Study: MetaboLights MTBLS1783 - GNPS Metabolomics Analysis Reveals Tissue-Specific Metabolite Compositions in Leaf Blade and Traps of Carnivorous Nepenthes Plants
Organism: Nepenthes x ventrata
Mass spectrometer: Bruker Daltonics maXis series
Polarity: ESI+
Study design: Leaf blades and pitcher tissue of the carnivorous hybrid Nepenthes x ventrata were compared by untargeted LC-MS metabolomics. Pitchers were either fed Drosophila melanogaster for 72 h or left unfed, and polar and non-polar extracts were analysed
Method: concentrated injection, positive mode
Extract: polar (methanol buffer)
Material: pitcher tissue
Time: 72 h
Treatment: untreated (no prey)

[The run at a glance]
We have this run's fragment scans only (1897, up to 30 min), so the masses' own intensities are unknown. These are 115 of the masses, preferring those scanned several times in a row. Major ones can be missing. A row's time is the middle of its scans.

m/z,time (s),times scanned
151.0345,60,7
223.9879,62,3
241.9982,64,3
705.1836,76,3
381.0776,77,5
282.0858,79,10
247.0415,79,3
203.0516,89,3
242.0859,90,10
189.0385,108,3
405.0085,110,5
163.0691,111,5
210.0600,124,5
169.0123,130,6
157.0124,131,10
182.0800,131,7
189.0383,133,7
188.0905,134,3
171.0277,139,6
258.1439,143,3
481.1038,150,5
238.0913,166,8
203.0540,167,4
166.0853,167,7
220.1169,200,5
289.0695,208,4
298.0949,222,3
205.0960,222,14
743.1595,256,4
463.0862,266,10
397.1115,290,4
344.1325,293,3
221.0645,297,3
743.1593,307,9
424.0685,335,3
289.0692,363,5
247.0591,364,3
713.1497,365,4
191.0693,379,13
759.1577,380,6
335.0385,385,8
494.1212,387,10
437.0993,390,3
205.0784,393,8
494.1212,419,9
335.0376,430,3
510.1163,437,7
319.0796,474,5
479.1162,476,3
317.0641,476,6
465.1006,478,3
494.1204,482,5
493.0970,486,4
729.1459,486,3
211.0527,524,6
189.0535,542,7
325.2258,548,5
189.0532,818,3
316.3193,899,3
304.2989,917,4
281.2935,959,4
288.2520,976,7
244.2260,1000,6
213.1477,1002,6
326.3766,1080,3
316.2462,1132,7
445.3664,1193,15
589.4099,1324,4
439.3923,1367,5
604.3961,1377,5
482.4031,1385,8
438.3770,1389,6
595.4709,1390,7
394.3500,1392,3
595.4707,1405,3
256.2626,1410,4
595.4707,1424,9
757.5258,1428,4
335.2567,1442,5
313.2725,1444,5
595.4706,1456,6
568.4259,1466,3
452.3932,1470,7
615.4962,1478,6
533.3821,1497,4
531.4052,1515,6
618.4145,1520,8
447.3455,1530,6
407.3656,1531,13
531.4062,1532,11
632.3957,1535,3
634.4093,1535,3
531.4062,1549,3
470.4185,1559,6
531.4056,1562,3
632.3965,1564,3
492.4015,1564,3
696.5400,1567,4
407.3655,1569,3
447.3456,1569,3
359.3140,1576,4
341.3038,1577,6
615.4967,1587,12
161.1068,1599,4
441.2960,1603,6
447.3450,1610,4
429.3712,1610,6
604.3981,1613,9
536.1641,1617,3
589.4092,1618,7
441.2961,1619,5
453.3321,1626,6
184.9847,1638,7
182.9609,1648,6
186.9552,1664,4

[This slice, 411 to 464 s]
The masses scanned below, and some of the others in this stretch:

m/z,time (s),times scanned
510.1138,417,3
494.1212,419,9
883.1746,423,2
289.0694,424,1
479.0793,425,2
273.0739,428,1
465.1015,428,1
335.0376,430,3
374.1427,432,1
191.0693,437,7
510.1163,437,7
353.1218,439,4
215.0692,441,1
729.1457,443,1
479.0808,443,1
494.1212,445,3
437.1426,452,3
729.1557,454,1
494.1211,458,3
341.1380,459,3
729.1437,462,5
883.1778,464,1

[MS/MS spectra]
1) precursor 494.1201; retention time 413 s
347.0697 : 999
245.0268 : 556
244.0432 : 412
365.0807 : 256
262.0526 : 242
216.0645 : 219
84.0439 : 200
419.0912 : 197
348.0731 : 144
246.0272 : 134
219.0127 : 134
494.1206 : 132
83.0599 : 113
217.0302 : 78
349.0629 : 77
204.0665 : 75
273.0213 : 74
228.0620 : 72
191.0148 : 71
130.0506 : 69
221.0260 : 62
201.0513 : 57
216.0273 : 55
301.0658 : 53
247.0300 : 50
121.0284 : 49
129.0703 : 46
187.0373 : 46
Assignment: Likely formula C21H23N3O9S ([M+H]+, ion C21H24N3O9S+). Class: Carboxylic acids and derivatives.
Peaks: 494.1206 = C21H24N3O9S+ (precursor); 419.0912 = C19H19N2O7S+; 365.0807 = C16H17N2O6S+; 349.0629 = C19H13N2O3S+; 347.0697 = C16H15N2O5S+; 273.0213 = C14H9O4S+; 262.0526 = C13H12NO3S+; 245.0268 = C13H9O3S+; 228.0620 = C8H10N3O5+; 221.0260 = C11H9O3S+; 219.0127 = C7H7O8+; 204.0665 = C11H10NO3+; 201.0513 = C7H9N2O5+; 130.0506 = C5H8NO3+; 129.0703 = C10H9+; 121.0284 = C7H5O2+; 84.0439 = C4H6NO+; 83.0599 = C4H7N2+
Possible structures for C21H23N3O9S [M+H]+ (probability): CC1=C(SCC(NC(=O)CCC(N)C(=O)O)C(=O)NCC(=O)O)C(=O)c2c(O)cccc2C1=O (0.50); none of these (0.50)

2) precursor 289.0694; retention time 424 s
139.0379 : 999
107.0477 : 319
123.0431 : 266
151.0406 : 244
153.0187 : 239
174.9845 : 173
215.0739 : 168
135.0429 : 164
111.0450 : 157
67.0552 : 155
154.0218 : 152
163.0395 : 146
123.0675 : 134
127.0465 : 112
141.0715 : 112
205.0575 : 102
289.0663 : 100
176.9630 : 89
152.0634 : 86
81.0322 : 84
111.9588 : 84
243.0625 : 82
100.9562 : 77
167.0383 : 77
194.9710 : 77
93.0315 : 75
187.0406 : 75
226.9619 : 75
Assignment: Ion formula C15H13O6+; adduct and structure open.
Peaks: 163.0395 = C9H7O3+; 153.0187 = C7H5O4+; 139.0379 = C7H7O3+; 135.0429 = C8H7O2+; 123.0431 = C7H7O2+; 111.0450 = C6H7O2+; 67.0552 = C5H7+

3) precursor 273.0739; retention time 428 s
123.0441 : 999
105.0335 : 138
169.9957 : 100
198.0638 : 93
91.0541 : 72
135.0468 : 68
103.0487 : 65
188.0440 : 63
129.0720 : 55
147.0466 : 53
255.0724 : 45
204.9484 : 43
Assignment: Likely formula C15H12O5 ([M+H]+, ion C15H13O5+). A better scan would help confirm this.
Peaks: 123.0441 = C7H7O2+; 105.0335 = C7H5O+; 91.0541 = C7H7+

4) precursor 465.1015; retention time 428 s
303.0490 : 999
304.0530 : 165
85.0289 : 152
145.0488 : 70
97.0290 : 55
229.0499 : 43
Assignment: [M+H]+ of Hyperoside (C21H20O12); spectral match. O=c1c(OC2OC(CO)C(O)C(O)C2O)c(-c2ccc(O)c(O)c2)oc2cc(O)cc(O)c12 The isomer Isoquercitroside (O=c1c(OC2OC(C(O)CO)C(O)C2O)c(-c2ccc(O)c(O)c2)oc2cc(O)cc(O)c12) fits about as well.
Peaks: 303.0490 = C15H11O7+; 229.0499 = C13H9O4+; 97.0290 = C5H5O2+; 85.0289 = C4H5O2+

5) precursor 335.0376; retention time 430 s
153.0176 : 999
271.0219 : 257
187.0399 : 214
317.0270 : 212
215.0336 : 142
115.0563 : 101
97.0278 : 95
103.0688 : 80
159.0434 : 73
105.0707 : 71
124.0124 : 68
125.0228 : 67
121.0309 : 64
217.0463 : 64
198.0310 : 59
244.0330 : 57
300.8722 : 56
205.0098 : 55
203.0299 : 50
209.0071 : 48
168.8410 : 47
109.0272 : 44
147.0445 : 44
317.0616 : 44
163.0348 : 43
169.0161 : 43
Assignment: Likely formula C15H10O9 ([M+H]+, ion C15H11O9+).
Peaks: 317.0270 = C15H9O8+; 215.0336 = C12H7O4+; 209.0071 = C9H5O6+; 187.0399 = C11H7O3+; 159.0434 = C10H7O2+; 153.0176 = C7H5O4+; 147.0445 = C9H7O2+; 125.0228 = C6H5O3+; 109.0272 = C6H5O2+; 97.0278 = C5H5O2+

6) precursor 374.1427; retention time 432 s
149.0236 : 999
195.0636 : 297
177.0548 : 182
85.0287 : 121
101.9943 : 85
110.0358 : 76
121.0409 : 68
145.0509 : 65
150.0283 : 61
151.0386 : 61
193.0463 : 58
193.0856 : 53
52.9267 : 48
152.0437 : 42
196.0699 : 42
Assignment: Likely formula C16H20O9 ([M+NH4]+, ion C16H24NO9+). Class: Organooxygen compounds.
Peaks: 195.0636 = C10H11O4+; 193.0856 = C11H13O3+; 177.0548 = C10H9O3+; 151.0386 = C8H7O3+; 149.0236 = C8H5O3+; 85.0287 = C4H5O2+
Possible structures for C16H20O9 [M+NH4]+ (probability): CCOC(=O)c1ccccc1C(=O)OC1OC(CO)C(O)C(O)C1O (in silico) (0.17); none of these (0.83)

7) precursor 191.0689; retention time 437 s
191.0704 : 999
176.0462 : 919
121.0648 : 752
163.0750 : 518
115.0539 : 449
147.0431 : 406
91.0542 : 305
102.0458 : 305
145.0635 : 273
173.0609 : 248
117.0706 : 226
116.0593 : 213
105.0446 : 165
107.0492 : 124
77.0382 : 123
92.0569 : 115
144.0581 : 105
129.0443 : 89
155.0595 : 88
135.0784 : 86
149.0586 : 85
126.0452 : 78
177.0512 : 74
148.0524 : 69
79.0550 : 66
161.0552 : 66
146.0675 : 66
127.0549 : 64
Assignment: Ion formula C11H11O3+; adduct and structure open.
Peaks: 191.0704 = C11H11O3+ (precursor); 176.0462 = C10H8O3+•; 163.0750 = C10H11O2+; 149.0586 = C9H9O2+; 147.0431 = C9H7O2+; 145.0635 = C10H9O+; 127.0549 = C10H7+; 121.0648 = C8H9O+; 117.0706 = C9H9+; 115.0539 = C9H7+; 107.0492 = C7H7O+; 102.0458 = C8H6+•; 91.0542 = C7H7+; 79.0550 = C6H7+; 77.0382 = C6H5+

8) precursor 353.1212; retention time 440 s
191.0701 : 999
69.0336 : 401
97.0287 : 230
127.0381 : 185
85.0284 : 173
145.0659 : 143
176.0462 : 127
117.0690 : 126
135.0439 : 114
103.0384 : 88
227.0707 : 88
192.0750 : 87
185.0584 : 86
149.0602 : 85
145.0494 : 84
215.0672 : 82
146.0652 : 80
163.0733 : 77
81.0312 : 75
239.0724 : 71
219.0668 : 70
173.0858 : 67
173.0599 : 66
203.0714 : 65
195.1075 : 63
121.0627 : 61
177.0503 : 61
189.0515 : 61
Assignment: Likely formula C17H20O8 ([M+H]+, ion C17H21O8+).
Peaks: 227.0707 = C14H11O3+; 203.0714 = C12H11O3+; 191.0701 = C11H11O3+; 185.0584 = C12H9O2+; 176.0462 = C10H8O3+•; 173.0599 = C11H9O2+; 149.0602 = C9H9O2+; 145.0494 = C6H9O4+; 135.0439 = C8H7O2+; 127.0381 = C6H7O3+; 117.0690 = C9H9+; 103.0384 = C4H7O3+; 97.0287 = C5H5O2+; 85.0284 = C4H5O2+; 69.0336 = C4H5O+

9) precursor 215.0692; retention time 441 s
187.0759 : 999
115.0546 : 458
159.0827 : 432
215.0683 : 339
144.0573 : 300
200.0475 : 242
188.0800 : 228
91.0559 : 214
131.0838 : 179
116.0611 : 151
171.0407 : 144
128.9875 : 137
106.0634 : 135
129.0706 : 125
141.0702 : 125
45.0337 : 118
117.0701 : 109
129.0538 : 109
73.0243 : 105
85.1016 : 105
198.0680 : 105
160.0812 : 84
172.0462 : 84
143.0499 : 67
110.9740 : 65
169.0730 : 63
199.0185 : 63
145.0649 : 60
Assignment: Ion formula C13H11O3+; adduct and structure open.
Peaks: 215.0683 = C13H11O3+ (precursor); 200.0475 = C12H8O3+•; 198.0680 = C13H10O2+•; 187.0759 = C12H11O2+; 145.0649 = C10H9O+; 144.0573 = C10H8O+•; 143.0499 = C10H7O+; 141.0702 = C11H9+; 129.0706 = C10H9+; 117.0701 = C9H9+; 116.0611 = C9H8+•; 115.0546 = C9H7+; 45.0337 = C2H5O+

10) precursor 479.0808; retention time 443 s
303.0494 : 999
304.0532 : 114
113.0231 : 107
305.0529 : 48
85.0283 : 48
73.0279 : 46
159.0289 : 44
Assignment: Putatively Quercetin-3-O-glucuronide (C21H18O13, [M+H]+): O=C(O)C1OC(Oc2c(-c3ccc(O)c(O)c3)oc3cc(O)cc(O)c3c2=O)C(O)C(O)C1O Regioisomers cannot be ruled out by MS2. Class: Phenylpropanoids and polyketides / Flavonoids.
Peaks: 303.0494 = C15H11O7+; 159.0289 = C6H7O5+; 113.0231 = C5H5O3+; 85.0283 = C4H5O2+; 73.0279 = C3H5O2+

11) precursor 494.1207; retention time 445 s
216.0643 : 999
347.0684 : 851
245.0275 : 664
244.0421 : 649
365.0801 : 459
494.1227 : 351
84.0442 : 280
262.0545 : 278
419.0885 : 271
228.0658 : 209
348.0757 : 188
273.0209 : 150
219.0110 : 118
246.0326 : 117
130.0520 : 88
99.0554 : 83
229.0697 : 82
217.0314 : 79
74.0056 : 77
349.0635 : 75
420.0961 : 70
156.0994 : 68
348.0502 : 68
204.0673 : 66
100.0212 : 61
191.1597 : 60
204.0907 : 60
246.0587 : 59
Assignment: Likely formula C21H23N3O9S ([M+H]+, ion C21H24N3O9S+). Class: Carboxylic acids and derivatives.
Peaks: 494.1227 = C21H24N3O9S+ (precursor); 419.0885 = C19H19N2O7S+; 365.0801 = C16H17N2O6S+; 349.0635 = C19H13N2O3S+; 348.0757 = C13H18NO8S+; 347.0684 = C16H15N2O5S+; 273.0209 = C14H9O4S+; 246.0587 = C13H12NO2S+; 219.0110 = C11H7O3S+; 217.0314 = C12H9O2S+; 204.0673 = C8H14NO3S+; 100.0212 = C4H6NS+; 99.0554 = C4H7N2O+; 84.0442 = C4H6NO+; 74.0056 = C2H4NS+
Possible structures for C21H23N3O9S [M+H]+ (probability): CC1=C(SCC(NC(=O)CCC(N)C(=O)O)C(=O)NCC(=O)O)C(=O)c2c(O)cccc2C1=O (0.50); none of these (0.50)

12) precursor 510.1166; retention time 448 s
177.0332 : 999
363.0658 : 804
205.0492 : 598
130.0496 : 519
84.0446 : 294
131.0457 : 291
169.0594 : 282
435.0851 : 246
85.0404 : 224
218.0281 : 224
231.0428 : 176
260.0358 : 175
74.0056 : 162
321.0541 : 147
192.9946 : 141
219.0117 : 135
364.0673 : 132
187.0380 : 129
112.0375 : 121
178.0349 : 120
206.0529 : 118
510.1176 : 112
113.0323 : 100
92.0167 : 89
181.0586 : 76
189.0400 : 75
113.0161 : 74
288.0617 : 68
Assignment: Precursor loses C2H5NO2 to 435.0851. Small ions: 130.0496 C5H8NO3+, 85.0404 C3H5N2O+, 84.0446 C4H6NO+. Possible markers: 84.0446 (glutamate or glutamine fragment).

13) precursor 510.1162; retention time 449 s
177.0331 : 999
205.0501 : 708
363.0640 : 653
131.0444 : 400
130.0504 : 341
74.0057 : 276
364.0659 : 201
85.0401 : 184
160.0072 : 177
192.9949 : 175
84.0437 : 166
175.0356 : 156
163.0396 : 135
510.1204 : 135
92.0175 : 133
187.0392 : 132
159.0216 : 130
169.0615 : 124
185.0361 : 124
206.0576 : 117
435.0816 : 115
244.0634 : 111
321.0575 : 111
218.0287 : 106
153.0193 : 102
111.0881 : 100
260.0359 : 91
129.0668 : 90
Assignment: Small ions: 130.0504 C5H8NO3+, 85.0401 C3H5N2O+, 84.0437 C4H6NO+. Possible markers: 84.0437 (glutamate or glutamine fragment).

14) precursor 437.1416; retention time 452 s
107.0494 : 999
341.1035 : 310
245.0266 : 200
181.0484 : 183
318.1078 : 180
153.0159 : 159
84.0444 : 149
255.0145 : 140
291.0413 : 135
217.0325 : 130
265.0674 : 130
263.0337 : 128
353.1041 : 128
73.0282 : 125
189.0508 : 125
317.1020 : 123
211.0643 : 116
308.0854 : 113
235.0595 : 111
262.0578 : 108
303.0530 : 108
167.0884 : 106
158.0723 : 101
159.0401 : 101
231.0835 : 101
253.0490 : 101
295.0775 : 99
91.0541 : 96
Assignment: Likely formula C21H24O10 ([M+H]+, ion C21H25O10+).
Peaks: 341.1035 = C19H17O6+; 318.1078 = C17H18O6+•; 317.1020 = C17H17O6+; 255.0145 = C10H7O8+; 235.0595 = C12H11O5+; 217.0325 = C8H9O7+; 181.0484 = C9H9O4+; 158.0723 = C11H10O+•; 107.0494 = C7H7O+; 91.0541 = C7H7+; 73.0282 = C3H5O2+
Possible structures for C21H24O10 [M+H]+ (probability): Nothofagin, O=C(CCc1ccc(O)cc1)c1c(O)cc(O)c(C2OC(CO)C(O)C(O)C2O)c1O (0.15); O=C(CCc1ccc(OC2OC(CO)C(O)C(O)C2O)cc1)c1c(O)cc(O)cc1O (0.05); none of these (0.80)

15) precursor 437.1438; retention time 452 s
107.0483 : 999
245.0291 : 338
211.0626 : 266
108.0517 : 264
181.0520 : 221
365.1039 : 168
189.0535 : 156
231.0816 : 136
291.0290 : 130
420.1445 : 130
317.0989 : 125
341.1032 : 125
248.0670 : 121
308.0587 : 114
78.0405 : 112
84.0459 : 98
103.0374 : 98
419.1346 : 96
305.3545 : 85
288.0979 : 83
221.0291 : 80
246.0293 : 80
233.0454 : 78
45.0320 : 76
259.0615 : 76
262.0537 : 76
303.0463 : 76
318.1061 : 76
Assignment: Tentatively Nothofagin, O=C(CCc1ccc(O)cc1)c1c(O)cc(O)c(C2OC(CO)C(O)C(O)C2O)c1O or a related isomer (C21H24O10, [M+H]+).
Peaks: 419.1346 = C21H23O9+; 365.1039 = C21H17O6+; 341.1032 = C19H17O6+; 259.0615 = C14H11O5+; 248.0670 = C13H12O5+•; 245.0291 = C9H9O8+; 233.0454 = C12H9O5+; 231.0816 = C17H11O+; 221.0291 = C7H9O8+; 189.0535 = C11H9O3+; 107.0483 = C7H7O+

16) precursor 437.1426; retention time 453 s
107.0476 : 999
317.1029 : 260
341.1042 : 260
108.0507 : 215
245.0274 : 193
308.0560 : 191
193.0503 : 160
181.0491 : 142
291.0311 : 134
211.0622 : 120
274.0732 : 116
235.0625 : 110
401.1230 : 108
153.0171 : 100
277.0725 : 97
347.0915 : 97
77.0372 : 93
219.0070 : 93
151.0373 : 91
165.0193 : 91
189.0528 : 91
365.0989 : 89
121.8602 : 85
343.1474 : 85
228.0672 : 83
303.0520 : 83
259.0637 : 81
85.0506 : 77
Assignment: Ion formula C21H25O10+; adduct and structure open. A better scan would help confirm this.

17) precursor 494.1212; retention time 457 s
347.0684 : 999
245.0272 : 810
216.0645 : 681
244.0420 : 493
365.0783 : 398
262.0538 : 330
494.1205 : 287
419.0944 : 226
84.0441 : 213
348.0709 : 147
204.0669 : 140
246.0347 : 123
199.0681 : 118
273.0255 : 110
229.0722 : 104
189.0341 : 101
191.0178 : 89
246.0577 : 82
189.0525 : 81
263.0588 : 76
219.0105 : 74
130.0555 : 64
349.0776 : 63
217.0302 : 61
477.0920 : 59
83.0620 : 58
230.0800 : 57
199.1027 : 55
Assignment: Likely formula C21H23N3O9S ([M+H]+, ion C21H24N3O9S+). Class: Carboxylic acids and derivatives.
Peaks: 494.1205 = C21H24N3O9S+ (precursor); 419.0944 = C18H17N3O9+•; 365.0783 = C16H17N2O6S+; 347.0684 = C16H15N2O5S+; 219.0105 = C11H7O3S+; 204.0669 = C14H8N2+•; 191.0178 = C6H7O7+; 84.0441 = C4H6NO+
Possible structures for C21H23N3O9S [M+H]+ (probability): CC1=C(SCC(NC(=O)CCC(N)C(=O)O)C(=O)NCC(=O)O)C(=O)c2c(O)cccc2C1=O (0.50); none of these (0.50)

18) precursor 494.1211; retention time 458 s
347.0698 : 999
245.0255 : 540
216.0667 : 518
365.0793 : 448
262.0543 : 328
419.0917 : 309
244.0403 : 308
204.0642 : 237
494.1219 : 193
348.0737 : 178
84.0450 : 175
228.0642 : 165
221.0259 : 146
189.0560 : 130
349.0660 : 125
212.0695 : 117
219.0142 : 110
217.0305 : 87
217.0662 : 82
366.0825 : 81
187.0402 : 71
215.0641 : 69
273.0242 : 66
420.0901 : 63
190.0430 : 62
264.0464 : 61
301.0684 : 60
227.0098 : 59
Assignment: Likely formula C21H23N3O9S ([M+H]+, ion C21H24N3O9S+). Class: Carboxylic acids and derivatives.
Peaks: 494.1219 = C21H24N3O9S+ (precursor); 419.0917 = C19H19N2O7S+; 365.0793 = C16H17N2O6S+; 347.0698 = C16H15N2O5S+; 273.0242 = C10H9O9+; 245.0255 = C13H9O3S+; 221.0259 = C11H9O3S+; 219.0142 = C7H7O8+; 217.0662 = C4H13N2O8+; 216.0667 = C12H10NO3+; 215.0641 = C12H11N2S+; 204.0642 = C11H10NO3+; 190.0430 = C9H8N3S+; 84.0450 = C4H6NO+
Possible structures for C21H23N3O9S [M+H]+ (probability): CC1=C(SCC(NC(=O)CCC(N)C(=O)O)C(=O)NCC(=O)O)C(=O)c2c(O)cccc2C1=O (0.50); none of these (0.50)

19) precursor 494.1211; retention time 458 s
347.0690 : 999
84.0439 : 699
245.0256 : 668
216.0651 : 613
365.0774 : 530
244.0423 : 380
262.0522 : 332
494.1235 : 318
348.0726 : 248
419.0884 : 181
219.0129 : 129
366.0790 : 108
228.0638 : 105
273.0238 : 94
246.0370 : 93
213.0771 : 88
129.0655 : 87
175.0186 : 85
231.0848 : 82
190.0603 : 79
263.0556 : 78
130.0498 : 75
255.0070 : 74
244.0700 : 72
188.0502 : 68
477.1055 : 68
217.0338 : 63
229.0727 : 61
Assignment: Likely formula C21H23N3O9S ([M+H]+, ion C21H24N3O9S+). Class: Carboxylic acids and derivatives.
Peaks: 494.1235 = C21H24N3O9S+ (precursor); 419.0884 = C19H19N2O7S+; 347.0690 = C16H15N2O5S+; 273.0238 = C10H9O9+; 262.0522 = C13H12NO3S+; 245.0256 = C13H9O3S+; 244.0700 = C12H10N3O3+; 229.0727 = C7H17O6S+; 219.0129 = C7H7O8+; 217.0338 = C8H9O7+; 190.0603 = C9H8N3O2+; 130.0498 = C5H8NO3+; 129.0655 = C5H9N2O2+; 84.0439 = C4H6NO+
Possible structures for C21H23N3O9S [M+H]+ (probability): CC1=C(SCC(NC(=O)CCC(N)C(=O)O)C(=O)NCC(=O)O)C(=O)c2c(O)cccc2C1=O (0.50); none of these (0.50)

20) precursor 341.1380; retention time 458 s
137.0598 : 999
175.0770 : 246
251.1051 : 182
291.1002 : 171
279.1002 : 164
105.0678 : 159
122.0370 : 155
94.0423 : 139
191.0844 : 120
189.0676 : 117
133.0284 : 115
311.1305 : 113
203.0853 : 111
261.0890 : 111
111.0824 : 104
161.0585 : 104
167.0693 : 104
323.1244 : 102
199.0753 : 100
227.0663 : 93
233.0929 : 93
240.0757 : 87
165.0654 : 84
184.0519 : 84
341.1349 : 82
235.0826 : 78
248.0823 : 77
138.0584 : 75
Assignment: Best ion formula, uncertain: C20H21O5+.
Peaks: 341.1349 = C20H21O5+ (precursor); 291.1002 = C19H15O3+; 279.1002 = C18H15O3+; 261.0890 = C18H13O2+; 251.1051 = C17H15O2+; 203.0853 = C16H11+; 199.0753 = C13H11O2+; 191.0844 = C15H11+; 167.0693 = C9H11O3+; 161.0585 = C10H9O2+; 137.0598 = C8H9O2+; 133.0284 = C8H5O2+; 122.0370 = C7H6O2+•

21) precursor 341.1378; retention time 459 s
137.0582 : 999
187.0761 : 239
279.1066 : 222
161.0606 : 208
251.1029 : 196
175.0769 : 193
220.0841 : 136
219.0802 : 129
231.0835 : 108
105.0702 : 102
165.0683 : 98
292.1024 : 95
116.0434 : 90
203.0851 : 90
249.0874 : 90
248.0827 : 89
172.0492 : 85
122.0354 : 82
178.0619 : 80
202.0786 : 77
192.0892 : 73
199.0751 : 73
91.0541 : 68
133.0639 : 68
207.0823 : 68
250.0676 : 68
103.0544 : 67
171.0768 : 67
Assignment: Ion formula C20H21O5+; adduct and structure open. A better scan would help confirm this.

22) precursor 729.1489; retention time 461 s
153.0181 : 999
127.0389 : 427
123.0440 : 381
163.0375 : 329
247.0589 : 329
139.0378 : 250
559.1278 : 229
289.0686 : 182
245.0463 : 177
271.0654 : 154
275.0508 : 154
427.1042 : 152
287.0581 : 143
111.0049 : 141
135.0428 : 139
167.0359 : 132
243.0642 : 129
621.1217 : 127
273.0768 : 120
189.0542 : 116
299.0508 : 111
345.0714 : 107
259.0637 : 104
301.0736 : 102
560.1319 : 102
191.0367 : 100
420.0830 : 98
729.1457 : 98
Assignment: Best ion formula, uncertain: C34H33O16S+. A better scan would help confirm this.
Peaks: 729.1457 = C34H33O16S+ (precursor); 621.1217 = C31H25O14+; 301.0736 = C13H17O6S+; 287.0581 = C12H15O6S+; 275.0508 = C18H11OS+; 273.0768 = C15H13O5+; 271.0654 = C8H15O10+; 259.0637 = C11H15O5S+; 245.0463 = C10H13O5S+; 243.0642 = C14H11O4+; 191.0367 = C7H11O4S+; 189.0542 = C11H9O3+; 167.0359 = C5H11O4S+; 153.0181 = C7H5O4+; 139.0378 = C7H7O3+; 135.0428 = C8H7O2+; 127.0389 = C6H7O3+; 123.0440 = C7H7O2+

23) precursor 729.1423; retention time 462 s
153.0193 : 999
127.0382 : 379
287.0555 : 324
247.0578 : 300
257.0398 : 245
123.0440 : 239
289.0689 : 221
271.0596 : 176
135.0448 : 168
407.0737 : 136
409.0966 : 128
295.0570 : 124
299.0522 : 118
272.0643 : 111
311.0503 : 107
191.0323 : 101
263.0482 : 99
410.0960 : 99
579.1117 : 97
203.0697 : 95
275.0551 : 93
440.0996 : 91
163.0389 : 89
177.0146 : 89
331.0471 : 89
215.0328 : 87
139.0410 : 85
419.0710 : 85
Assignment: Best ion formula, uncertain: C37H29O16+.
Peaks: 579.1117 = C29H23O13+; 407.0737 = C22H15O8+; 289.0689 = C15H13O6+; 287.0555 = C15H11O6+; 275.0551 = C14H11O6+; 271.0596 = C15H11O5+; 215.0328 = C12H7O4+; 203.0697 = C12H11O3+; 191.0323 = C10H7O4+; 163.0389 = C9H7O3+; 135.0448 = C8H7O2+; 127.0382 = C6H7O3+; 123.0440 = C7H7O2+

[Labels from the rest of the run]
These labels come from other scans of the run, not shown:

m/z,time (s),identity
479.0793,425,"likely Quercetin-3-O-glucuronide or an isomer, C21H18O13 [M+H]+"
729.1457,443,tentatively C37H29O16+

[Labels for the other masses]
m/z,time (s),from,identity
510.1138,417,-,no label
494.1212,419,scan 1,probably C21H23N3O9S [M+H]+
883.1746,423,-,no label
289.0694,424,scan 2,C15H13O6+
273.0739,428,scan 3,probably C15H12O5 [M+H]+
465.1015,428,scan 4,"putatively Hyperoside or an isomer, C21H20O12 [M+H]+"
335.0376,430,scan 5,probably C15H10O9 [M+H]+
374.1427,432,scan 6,probably C16H20O9 [M+NH4]+
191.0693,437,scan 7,C11H11O3+
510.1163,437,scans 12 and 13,no label
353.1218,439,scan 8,probably C17H20O8 [M+H]+
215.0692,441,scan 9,C13H11O3+
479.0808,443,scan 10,"putatively Quercetin-3-O-glucuronide or an isomer, C21H18O13 [M+H]+"
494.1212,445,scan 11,probably C21H23N3O9S [M+H]+
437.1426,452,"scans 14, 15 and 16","tentatively Nothofagin or an isomer, C21H24O10 [M+H]+"
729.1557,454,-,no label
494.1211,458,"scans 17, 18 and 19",probably C21H23N3O9S [M+H]+
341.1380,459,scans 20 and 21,tentatively C20H21O5+
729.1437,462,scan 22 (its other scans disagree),tentatively C34H33O16S+
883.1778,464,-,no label